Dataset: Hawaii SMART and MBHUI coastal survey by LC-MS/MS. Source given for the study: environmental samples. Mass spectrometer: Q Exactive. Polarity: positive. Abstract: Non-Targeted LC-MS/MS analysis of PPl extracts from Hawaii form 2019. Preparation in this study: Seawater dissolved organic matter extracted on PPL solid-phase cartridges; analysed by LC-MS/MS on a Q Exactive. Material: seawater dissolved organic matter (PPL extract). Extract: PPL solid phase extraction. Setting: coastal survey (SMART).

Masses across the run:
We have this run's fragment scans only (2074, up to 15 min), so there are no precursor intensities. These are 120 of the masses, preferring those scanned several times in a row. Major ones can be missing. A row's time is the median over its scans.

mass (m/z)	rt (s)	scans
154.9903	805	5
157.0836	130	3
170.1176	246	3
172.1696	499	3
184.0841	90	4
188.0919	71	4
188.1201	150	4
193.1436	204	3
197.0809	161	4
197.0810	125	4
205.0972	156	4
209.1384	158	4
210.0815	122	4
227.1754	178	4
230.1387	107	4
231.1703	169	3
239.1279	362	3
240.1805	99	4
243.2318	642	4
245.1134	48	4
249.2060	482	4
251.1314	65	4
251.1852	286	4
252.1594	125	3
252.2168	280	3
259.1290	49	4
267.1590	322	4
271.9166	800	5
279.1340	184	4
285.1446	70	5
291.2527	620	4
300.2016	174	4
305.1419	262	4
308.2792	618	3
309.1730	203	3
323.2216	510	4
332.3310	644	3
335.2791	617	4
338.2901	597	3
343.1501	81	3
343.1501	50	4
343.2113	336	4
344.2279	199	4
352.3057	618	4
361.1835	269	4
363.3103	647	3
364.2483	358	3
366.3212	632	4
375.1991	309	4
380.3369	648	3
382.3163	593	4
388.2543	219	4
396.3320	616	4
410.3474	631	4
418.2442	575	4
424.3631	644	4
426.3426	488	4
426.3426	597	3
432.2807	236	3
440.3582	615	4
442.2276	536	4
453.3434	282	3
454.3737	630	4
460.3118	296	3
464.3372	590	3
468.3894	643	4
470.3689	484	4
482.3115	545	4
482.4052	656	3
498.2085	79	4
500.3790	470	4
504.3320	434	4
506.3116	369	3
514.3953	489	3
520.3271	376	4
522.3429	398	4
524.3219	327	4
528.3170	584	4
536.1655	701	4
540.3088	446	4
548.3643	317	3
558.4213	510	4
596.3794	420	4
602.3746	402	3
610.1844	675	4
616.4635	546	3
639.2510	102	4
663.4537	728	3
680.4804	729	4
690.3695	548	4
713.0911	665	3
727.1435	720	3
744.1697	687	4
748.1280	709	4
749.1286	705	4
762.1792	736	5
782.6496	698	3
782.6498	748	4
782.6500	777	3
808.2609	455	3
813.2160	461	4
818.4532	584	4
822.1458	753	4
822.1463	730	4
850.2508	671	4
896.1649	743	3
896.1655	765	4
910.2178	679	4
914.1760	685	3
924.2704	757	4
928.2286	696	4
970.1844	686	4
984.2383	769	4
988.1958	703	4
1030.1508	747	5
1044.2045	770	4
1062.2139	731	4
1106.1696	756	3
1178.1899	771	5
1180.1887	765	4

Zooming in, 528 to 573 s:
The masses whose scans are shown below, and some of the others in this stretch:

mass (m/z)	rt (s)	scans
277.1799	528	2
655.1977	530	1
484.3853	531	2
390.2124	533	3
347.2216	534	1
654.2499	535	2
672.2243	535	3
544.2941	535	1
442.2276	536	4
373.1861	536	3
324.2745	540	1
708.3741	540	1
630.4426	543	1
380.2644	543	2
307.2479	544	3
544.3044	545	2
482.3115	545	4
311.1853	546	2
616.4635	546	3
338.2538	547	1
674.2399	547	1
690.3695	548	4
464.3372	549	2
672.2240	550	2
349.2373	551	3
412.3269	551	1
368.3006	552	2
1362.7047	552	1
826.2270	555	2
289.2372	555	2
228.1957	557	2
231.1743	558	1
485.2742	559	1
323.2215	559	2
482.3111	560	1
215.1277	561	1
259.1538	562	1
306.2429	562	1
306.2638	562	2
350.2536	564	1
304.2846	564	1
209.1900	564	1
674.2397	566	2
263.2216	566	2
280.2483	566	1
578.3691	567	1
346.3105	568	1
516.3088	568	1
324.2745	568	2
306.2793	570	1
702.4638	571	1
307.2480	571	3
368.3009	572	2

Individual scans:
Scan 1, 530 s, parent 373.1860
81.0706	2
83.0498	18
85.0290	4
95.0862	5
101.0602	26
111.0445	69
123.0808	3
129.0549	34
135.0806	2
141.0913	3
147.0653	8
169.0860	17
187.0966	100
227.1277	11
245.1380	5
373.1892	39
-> Ion formula C18H29O8+; adduct and structure open. Estimated probability 0.96.
Peak formulas, by exact mass:
83.0498: C5H7O+
95.0862: C7H11+
101.0602: C5H9O2+
111.0445: C6H7O2+
129.0549: C6H9O3+
147.0653: C6H11O4+
169.0860: C9H13O3+
187.0966: C9H15O4+
227.1277: C12H19O4+
245.1380: C12H21O5+
373.1892: C18H29O8+ precursor

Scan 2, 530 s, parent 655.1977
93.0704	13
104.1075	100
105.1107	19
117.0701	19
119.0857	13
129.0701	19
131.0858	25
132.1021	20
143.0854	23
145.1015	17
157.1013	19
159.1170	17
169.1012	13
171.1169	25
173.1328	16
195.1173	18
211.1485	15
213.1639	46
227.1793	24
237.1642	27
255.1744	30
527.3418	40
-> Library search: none. No formula scored well. By mass alone: 173.1328 C13H17+, 171.1169 C13H15+, 169.1012 C13H13+, 159.1170 C12H15+, 157.1013 C12H13+, 145.1015 C11H13+, 143.0854 C11H11+, 132.1021 C6H14NO2+, 131.0858 C10H11+, 129.0701 C10H9+, 119.0857 C9H11+, 117.0701 C9H9+, 104.1075 C5H14NO+, 93.0704 C7H9+.

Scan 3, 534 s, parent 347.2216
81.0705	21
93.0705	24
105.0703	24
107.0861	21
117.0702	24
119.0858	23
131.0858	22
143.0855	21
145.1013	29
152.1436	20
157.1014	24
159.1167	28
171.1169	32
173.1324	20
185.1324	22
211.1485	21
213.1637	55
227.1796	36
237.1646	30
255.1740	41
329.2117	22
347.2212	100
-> Ion formula C21H31O4+; adduct and structure open. Estimated probability 1.00.
Peak formulas, by exact mass:
81.0705: C6H9+
93.0705: C7H9+
105.0703: C8H9+
107.0861: C8H11+
117.0702: C9H9+
119.0858: C9H11+
131.0858: C10H11+
143.0855: C11H11+
145.1013: C11H13+
157.1014: C12H13+
159.1167: C12H15+
171.1169: C13H15+
173.1324: C13H17+
185.1324: C14H17+
211.1485: C16H19+
213.1637: C16H21+
227.1796: C17H23+
237.1646: C18H21+
255.1740: C18H23O+
329.2117: C21H29O3+
347.2212: C21H31O4+ precursor

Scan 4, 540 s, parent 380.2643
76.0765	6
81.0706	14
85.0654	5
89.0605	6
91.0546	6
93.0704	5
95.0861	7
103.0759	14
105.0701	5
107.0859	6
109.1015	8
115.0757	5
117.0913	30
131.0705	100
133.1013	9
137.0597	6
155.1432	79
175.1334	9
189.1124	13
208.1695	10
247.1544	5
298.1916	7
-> Ion formula C18H38NO7+; adduct and structure open. Estimated probability 0.91.
Peak formulas, by exact mass:
81.0706: C6H9+
85.0654: C5H9O+
89.0605: C4H9O2+
91.0546: C7H7+
93.0704: C7H9+
95.0861: C7H11+
103.0759: C5H11O2+
105.0701: C8H9+
107.0859: C8H11+
109.1015: C8H13+
115.0757: C6H11O2+
117.0913: C6H13O2+
131.0705: C6H11O3+
133.1013: C10H13+
137.0597: C8H9O2+
155.1432: C10H19O+
175.1334: C9H19O3+
189.1124: C9H17O4+
208.1695: C13H22NO+
247.1544: C12H23O5+

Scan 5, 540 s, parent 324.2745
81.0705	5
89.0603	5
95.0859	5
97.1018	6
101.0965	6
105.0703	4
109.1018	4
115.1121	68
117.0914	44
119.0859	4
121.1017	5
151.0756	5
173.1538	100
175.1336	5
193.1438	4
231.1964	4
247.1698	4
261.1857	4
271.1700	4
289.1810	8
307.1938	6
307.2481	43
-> C16H38NO5+; most likely C16H34O5 as [M+NH4]+. No structure assigned. Estimated probability 0.96.
Candidates for C16H34O5 [M+NH4]+, with the chance of each:
CCCCOCC(C)OCC(C)OCC(C)OCC(C)O 0.45
3-[3-[3-(3-butoxypropoxy)propoxy]propoxy]propan-1-ol, CCCCOCCCOCCCOCCCOCCCO 0.16
2-[2-[2-(2-butoxypropoxy)propoxy]propoxy]propan-1-ol, CCCCOC(C)COC(C)COC(C)COC(C)CO 0.04
other 0.35
Peak formulas, by exact mass:
81.0705: C6H9+
89.0603: C4H9O2+
95.0859: C7H11+
97.1018: C7H13+
101.0965: C6H13O+
109.1018: C8H13+
115.1121: C7H15O+
117.0914: C6H13O2+
121.1017: C9H13+
173.1538: C10H21O2+
175.1336: C9H19O3+
231.1964: C13H27O3+
307.2481: C16H35O5+

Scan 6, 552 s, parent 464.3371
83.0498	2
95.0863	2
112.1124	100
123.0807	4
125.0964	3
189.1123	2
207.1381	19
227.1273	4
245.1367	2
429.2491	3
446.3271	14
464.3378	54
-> Ion formula probably C27H46NO5+. Estimated probability 0.89. Class: Steroids and steroid derivatives.
Peak formulas, by exact mass:
112.1124: C7H14N+
207.1381: C13H19O2+
227.1273: C12H19O4+
446.3271: C27H44NO4+
464.3378: C27H46NO5+ precursor

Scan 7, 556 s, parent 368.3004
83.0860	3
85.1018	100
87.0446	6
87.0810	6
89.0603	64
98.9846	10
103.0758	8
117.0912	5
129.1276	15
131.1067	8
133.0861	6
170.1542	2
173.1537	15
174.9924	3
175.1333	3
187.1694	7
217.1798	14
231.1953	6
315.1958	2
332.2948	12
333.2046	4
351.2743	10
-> C18H42NO6+; most likely C18H38O6 as [M+NH4]+. No structure assigned. Estimated probability 0.98.
Peak formulas, by exact mass:
85.1018: C6H13+
87.0446: C4H7O2+
87.0810: C5H11O+
89.0603: C4H9O2+
103.0758: C5H11O2+
117.0912: C6H13O2+
129.1276: C8H17O+
131.1067: C7H15O2+
133.0861: C6H13O3+
173.1537: C10H21O2+
187.1694: C11H23O2+
351.2743: C18H39O6+

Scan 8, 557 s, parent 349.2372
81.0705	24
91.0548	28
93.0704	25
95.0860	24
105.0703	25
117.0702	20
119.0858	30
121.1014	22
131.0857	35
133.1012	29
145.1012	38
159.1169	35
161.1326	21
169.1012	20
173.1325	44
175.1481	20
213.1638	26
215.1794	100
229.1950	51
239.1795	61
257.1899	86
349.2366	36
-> Ion formula C21H33O4+; adduct and structure open. Estimated probability 1.00.
Peak formulas, by exact mass:
81.0705: C6H9+
91.0548: C7H7+
93.0704: C7H9+
95.0860: C7H11+
105.0703: C8H9+
117.0702: C9H9+
119.0858: C9H11+
121.1014: C9H13+
131.0857: C10H11+
133.1012: C10H13+
145.1012: C11H13+
159.1169: C12H15+
161.1326: C12H17+
169.1012: C13H13+
173.1325: C13H17+
175.1481: C13H19+
213.1638: C16H21+
215.1794: C16H23+
229.1950: C17H25+
239.1795: C18H23+
257.1899: C18H25O+
349.2366: C21H33O4+ precursor

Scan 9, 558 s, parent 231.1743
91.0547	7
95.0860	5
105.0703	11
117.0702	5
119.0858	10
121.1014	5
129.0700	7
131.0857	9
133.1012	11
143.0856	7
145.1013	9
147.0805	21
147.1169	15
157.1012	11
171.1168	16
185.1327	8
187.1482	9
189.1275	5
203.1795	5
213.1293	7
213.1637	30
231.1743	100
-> Ion formula C16H23O+; adduct and structure open. Estimated probability 1.00.
Peak formulas, by exact mass:
91.0547: C7H7+
95.0860: C7H11+
105.0703: C8H9+
117.0702: C9H9+
119.0858: C9H11+
121.1014: C9H13+
129.0700: C10H9+
131.0857: C10H11+
133.1012: C10H13+
143.0856: C11H11+
145.1013: C11H13+
147.0805: C10H11O+
147.1169: C11H15+
157.1012: C12H13+
171.1168: C13H15+
185.1327: C14H17+
187.1482: C14H19+
189.1275: C13H17O+
203.1795: C15H23+
213.1637: C16H21+
231.1743: C16H23O+ precursor

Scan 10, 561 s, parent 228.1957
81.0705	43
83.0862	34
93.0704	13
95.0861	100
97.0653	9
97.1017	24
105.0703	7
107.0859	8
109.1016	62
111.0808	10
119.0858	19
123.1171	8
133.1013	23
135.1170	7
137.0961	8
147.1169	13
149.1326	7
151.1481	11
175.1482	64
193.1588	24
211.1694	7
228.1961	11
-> Ion formula C13H26NO2+; adduct and structure open. Estimated probability 1.00.
Peak formulas, by exact mass:
81.0705: C6H9+
83.0862: C6H11+
93.0704: C7H9+
95.0861: C7H11+
97.0653: C6H9O+
97.1017: C7H13+
105.0703: C8H9+
107.0859: C8H11+
109.1016: C8H13+
111.0808: C7H11O+
119.0858: C9H11+
123.1171: C9H15+
133.1013: C10H13+
135.1170: C10H15+
147.1169: C11H15+
149.1326: C11H17+
151.1481: C11H19+
175.1482: C13H19+
193.1588: C13H21O+
211.1694: C13H23O2+
228.1961: C13H26NO2+ precursor

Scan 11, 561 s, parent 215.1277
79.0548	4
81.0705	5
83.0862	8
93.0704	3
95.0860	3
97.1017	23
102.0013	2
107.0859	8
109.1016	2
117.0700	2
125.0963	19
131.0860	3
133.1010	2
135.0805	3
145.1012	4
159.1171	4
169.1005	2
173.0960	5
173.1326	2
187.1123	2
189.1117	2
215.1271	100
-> Ion formula C11H19O4+; adduct and structure open. Estimated probability 1.00.
Peak formulas, by exact mass:
79.0548: C6H7+
81.0705: C6H9+
83.0862: C6H11+
93.0704: C7H9+
95.0860: C7H11+
97.1017: C7H13+
107.0859: C8H11+
109.1016: C8H13+
117.0700: C9H9+
125.0963: C8H13O+
131.0860: C10H11+
133.1010: C10H13+
135.0805: C9H11O+
189.1117: C9H17O4+
215.1271: C11H19O4+ precursor

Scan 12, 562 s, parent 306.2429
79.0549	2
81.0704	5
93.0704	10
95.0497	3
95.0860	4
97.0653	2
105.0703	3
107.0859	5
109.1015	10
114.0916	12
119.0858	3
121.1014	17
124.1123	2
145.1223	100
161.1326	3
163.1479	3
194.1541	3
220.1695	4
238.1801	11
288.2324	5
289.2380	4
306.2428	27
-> Ion formula C19H32NO2+; adduct and structure open. Estimated probability 1.00.
Peak formulas, by exact mass:
81.0704: C6H9+
93.0704: C7H9+
95.0860: C7H11+
107.0859: C8H11+
109.1015: C8H13+
114.0916: C6H12NO+
121.1014: C9H13+
145.1223: C8H17O2+
220.1695: C14H22NO+
238.1801: C14H24NO2+
288.2324: C19H30NO+
306.2428: C19H32NO2+ precursor

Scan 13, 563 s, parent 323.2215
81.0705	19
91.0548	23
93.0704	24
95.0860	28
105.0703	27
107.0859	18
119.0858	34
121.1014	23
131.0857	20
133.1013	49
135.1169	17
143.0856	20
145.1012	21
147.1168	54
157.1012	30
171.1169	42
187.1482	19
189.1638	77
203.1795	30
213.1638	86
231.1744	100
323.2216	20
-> Ion formula C19H31O4+; adduct and structure open. Estimated probability 1.00.
Peak formulas, by exact mass:
81.0705: C6H9+
91.0548: C7H7+
93.0704: C7H9+
95.0860: C7H11+
105.0703: C8H9+
107.0859: C8H11+
119.0858: C9H11+
121.1014: C9H13+
131.0857: C10H11+
133.1013: C10H13+
135.1169: C10H15+
143.0856: C11H11+
145.1012: C11H13+
147.1168: C11H15+
157.1012: C12H13+
171.1169: C13H15+
187.1482: C14H19+
189.1638: C14H21+
203.1795: C15H23+
213.1638: C16H21+
231.1744: C16H23O+
323.2216: C19H31O4+ precursor

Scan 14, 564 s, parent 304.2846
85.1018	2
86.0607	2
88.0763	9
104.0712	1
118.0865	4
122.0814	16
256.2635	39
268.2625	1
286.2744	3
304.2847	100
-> Ion formula C17H38NO3+; adduct and structure open. Estimated probability 1.00.
Peak formulas, by exact mass:
85.1018: C6H13+
86.0607: C4H8NO+
88.0763: C4H10NO+
118.0865: C5H12NO2+
122.0814: C4H12NO3+
256.2635: C16H34NO+
286.2744: C17H36NO2+
304.2847: C17H38NO3+ precursor

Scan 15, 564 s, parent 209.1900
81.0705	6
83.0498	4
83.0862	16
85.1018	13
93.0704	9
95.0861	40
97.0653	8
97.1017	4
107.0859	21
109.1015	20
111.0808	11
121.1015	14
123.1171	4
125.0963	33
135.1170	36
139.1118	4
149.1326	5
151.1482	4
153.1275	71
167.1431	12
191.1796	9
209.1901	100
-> Ion formula C14H25O+; adduct and structure open. Estimated probability 1.00.
Peak formulas, by exact mass:
81.0705: C6H9+
83.0498: C5H7O+
83.0862: C6H11+
85.1018: C6H13+
93.0704: C7H9+
95.0861: C7H11+
97.0653: C6H9O+
97.1017: C7H13+
107.0859: C8H11+
109.1015: C8H13+
111.0808: C7H11O+
121.1015: C9H13+
123.1171: C9H15+
125.0963: C8H13O+
135.1170: C10H15+
139.1118: C9H15O+
149.1326: C11H17+
151.1482: C11H19+
153.1275: C10H17O+
167.1431: C11H19O+
191.1796: C14H23+
209.1901: C14H25O+ precursor

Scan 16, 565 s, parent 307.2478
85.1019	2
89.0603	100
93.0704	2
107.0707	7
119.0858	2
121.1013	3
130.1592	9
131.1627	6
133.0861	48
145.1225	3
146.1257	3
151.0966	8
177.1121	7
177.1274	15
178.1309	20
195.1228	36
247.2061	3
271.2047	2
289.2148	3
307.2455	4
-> C16H35O5+; most likely C16H34O5 as [M+H]+. No structure assigned. Estimated probability 0.99. Class: Organooxygen compounds.
Candidates for C16H34O5 [M+H]+, with the chance of each:
CCCCCCCCOCCOCCOCCOCCO 0.42
other 0.58
Peak formulas, by exact mass:
89.0603: C4H9O2+
107.0707: C4H11O3+
133.0861: C6H13O3+
151.0966: C6H15O4+
177.1121: C8H17O4+
195.1228: C8H19O5+
307.2455: C16H35O5+ precursor

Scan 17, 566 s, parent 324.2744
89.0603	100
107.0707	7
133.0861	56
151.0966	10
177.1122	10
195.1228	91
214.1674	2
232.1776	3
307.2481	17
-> Comes out with scan 16, and together they fit one molecule, C16H34O5, as [M+H]+ there and [M+NH4]+ here. [M+NH4]+ of C16H34O5, probably CCCCCCCCOCCOCCOCCOCCO. Estimated probability 0.72. Class: Organooxygen compounds.
Candidates for C16H34O5 [M+NH4]+, with the chance of each:
CCCCCCCCOCCOCCOCCOCCO 0.72
other 0.28
Peak formulas, by exact mass:
89.0603: C4H9O2+ (piece *CCOCCO)
107.0707: C4H11O3+ (piece *OCCOCCO)
133.0861: C6H13O3+ (piece *CCOCCOCCO)
151.0966: C6H15O4+ (piece *OCCOCCOCCO)
177.1122: C8H17O4+ (piece *CCOCCOCCOCCO)
195.1228: C8H19O5+ (piece *OCCOCCOCCOCCO)
307.2481: C16H35O5+

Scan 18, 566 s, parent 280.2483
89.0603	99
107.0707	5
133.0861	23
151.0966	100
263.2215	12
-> C14H34NO4+; most likely C14H30O4 as [M+NH4]+. No structure assigned. Estimated probability 0.99. Class: Organooxygen compounds.
Candidates for C14H30O4 [M+NH4]+, with the chance of each:
2-[2-(2-octoxyethoxy)ethoxy]ethanol, CCCCCCCCOCCOCCOCCO 0.43
other 0.57
Peak formulas, by exact mass:
107.0707: C4H11O3+
151.0966: C6H15O4+
263.2215: C14H31O4+

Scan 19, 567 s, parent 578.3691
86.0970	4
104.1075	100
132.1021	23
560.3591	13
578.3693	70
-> Ion formula probably C32H52NO8+. Estimated probability 0.52.
Peak formulas, by exact mass:
104.1075: C5H14NO+
132.1021: C6H14NO2+
560.3591: C32H50NO7+
578.3693: C32H52NO8+ precursor

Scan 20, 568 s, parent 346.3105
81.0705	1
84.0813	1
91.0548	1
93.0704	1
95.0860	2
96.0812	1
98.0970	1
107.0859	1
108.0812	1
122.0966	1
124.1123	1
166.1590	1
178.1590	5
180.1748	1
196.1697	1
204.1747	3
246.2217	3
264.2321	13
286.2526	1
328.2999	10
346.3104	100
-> Ion formula C23H40NO+; adduct and structure open. Estimated probability 1.00.
Peak formulas, by exact mass:
81.0705: C6H9+
84.0813: C5H10N+
91.0548: C7H7+
93.0704: C7H9+
95.0860: C7H11+
96.0812: C6H10N+
107.0859: C8H11+
108.0812: C7H10N+
122.0966: C8H12N+
124.1123: C8H14N+
166.1590: C11H20N+
178.1590: C12H20N+
180.1748: C12H22N+
204.1747: C14H22N+
246.2217: C17H28N+
264.2321: C17H30NO+
286.2526: C20H32N+
328.2999: C23H38N+
346.3104: C23H40NO+ precursor

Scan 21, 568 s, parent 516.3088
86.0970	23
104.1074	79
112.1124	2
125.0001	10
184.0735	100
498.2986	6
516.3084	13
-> Lipid: LPC 18:4 (C26H46NO7P, [M+H]+).
Peak formulas, by exact mass:
86.0970: C5H12N+
104.1074: C5H14NO+
125.0001: C2H6O4P+
184.0735: C5H15NO4P+
498.2986: C26H45NO6P+
516.3084: C26H47NO7P+ precursor

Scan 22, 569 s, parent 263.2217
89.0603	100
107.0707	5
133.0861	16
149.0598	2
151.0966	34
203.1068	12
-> Comes out with scan 18, and the two masses fit one molecule, C14H30O4, as [M+NH4]+ there and [M+H]+ here. [M+H]+ of C14H30O4, probably 2-[2-(2-octoxyethoxy)ethoxy]ethanol, CCCCCCCCOCCOCCOCCO. Estimated probability 0.76.
Candidates for C14H30O4 [M+H]+, with the chance of each:
2-[2-(2-octoxyethoxy)ethoxy]ethanol, CCCCCCCCOCCOCCOCCO 0.76
2-[2-[2-(2-ethylhexoxy)ethoxy]ethoxy]ethanol, CCCCC(CC)COCCOCCOCCO 0.03
other 0.21
Peak formulas, by exact mass:
107.0707: C4H11O3+ (piece *OCCOCCO)
151.0966: C6H15O4+ (piece *OCCOCCOCCO)

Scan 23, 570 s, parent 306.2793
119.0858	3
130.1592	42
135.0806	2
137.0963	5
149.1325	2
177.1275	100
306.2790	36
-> C20H36NO+; most likely C20H35NO as [M+H]+. No structure assigned. Estimated probability 0.78. Class: Benzene and substituted derivatives.
Candidates for C20H35NO [M+H]+, with the chance of each:
2-tert-butyl-6-[(dibutylamino)methyl]-4-methylphenol, CCCCN(CCCC)Cc1cc(C)cc(C(C)(C)C)c1O 0.34
2-tert-butyl-4-[(dibutylamino)methyl]-6-methylphenol, CCCCN(CCCC)Cc1cc(C)c(O)c(C(C)(C)C)c1 0.04
other 0.62
Peak formulas, by exact mass:
130.1592: C8H20N+
137.0963: C9H13O+
177.1275: C12H17O+
306.2790: C20H36NO+ precursor

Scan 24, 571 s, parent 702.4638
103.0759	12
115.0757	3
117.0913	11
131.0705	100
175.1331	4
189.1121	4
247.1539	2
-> C33H68NO14+; most likely C33H64O14 as [M+NH4]+. No structure assigned. Estimated probability 0.90. Class: Carboxylic acids and derivatives.
Peak formulas, by exact mass:
103.0759: C5H11O2+
117.0913: C6H13O2+
131.0705: C6H11O3+
175.1331: C9H19O3+

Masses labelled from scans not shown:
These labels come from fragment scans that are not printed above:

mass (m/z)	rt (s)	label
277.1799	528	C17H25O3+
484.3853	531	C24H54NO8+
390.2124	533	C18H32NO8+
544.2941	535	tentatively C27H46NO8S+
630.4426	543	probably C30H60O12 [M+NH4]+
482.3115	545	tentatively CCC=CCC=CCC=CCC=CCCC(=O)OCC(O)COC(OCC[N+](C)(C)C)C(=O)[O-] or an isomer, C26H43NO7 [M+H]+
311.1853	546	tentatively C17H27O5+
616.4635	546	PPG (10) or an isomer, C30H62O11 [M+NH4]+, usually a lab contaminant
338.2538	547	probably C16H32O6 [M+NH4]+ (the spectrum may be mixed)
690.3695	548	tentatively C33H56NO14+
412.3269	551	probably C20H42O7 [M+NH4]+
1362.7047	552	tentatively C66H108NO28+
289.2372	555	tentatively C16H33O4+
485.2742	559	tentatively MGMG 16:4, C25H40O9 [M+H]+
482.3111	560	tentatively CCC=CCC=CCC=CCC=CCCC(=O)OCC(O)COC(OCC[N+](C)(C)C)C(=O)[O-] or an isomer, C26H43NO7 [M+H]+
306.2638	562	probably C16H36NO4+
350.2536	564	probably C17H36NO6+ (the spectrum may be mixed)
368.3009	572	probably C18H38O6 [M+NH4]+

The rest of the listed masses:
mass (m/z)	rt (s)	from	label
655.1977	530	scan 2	unassigned
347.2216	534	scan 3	C21H31O4+
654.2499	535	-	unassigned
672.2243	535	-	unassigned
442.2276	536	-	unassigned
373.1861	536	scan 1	C18H29O8+
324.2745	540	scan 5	probably C16H34O5 [M+NH4]+
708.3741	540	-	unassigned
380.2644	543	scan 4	C18H38NO7+
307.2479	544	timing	probably [M+H]+ of the molecule that gives 324.2745 (C16H34O5)
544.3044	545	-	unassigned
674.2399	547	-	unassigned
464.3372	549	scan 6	tentatively C27H46NO5+
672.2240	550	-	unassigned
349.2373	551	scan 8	C21H33O4+
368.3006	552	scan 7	probably C18H38O6 [M+NH4]+
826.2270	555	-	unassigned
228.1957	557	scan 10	C13H26NO2+
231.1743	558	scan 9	C16H23O+
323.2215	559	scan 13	C19H31O4+
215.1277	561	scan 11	C11H19O4+
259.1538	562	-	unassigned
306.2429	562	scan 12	C19H32NO2+
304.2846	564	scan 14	C17H38NO3+
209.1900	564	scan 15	C14H25O+
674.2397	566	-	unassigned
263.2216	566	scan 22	likely 2-[2-(2-octoxyethoxy)ethoxy]ethanol, C14H30O4 [M+H]+, usually a lab contaminant
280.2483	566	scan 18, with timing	probably [M+NH4]+ of the molecule that gives 263.2216 (likely 2-[2-(2-octoxyethoxy)ethoxy]ethanol), usually a lab contaminant
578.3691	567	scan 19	tentatively C32H52NO8+
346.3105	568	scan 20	C23H40NO+
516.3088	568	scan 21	LPC 18:4, C26H46NO7P [M+H]+
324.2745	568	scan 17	likely CCCCCCCCOCCOCCOCCOCCO, C16H34O5 [M+NH4]+, usually a lab contaminant
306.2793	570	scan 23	probably C20H35NO [M+H]+
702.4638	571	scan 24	probably C33H64O14 [M+NH4]+
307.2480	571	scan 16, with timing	probably [M+H]+ of the molecule that gives 324.2745 (likely CCCCCCCCOCCOCCOCCOCCO), usually a lab contaminant

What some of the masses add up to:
- At 540 s, 2 masses probably come from one molecule, C16H34O5: 324.2745 [M+NH4]+ and 307.2479 [M+H]+.
- At 566 s, 2 masses probably come from one molecule, likely 2-[2-(2-octoxyethoxy)ethoxy]ethanol (C14H30O4), usually a lab contaminant: 263.2216 [M+H]+ and 280.2483 [M+NH4]+.
- At 568 s, 2 masses probably come from one molecule, likely CCCCCCCCOCCOCCOCCOCCO (C16H34O5), usually a lab contaminant: 324.2745 [M+NH4]+ and 307.2480 [M+H]+.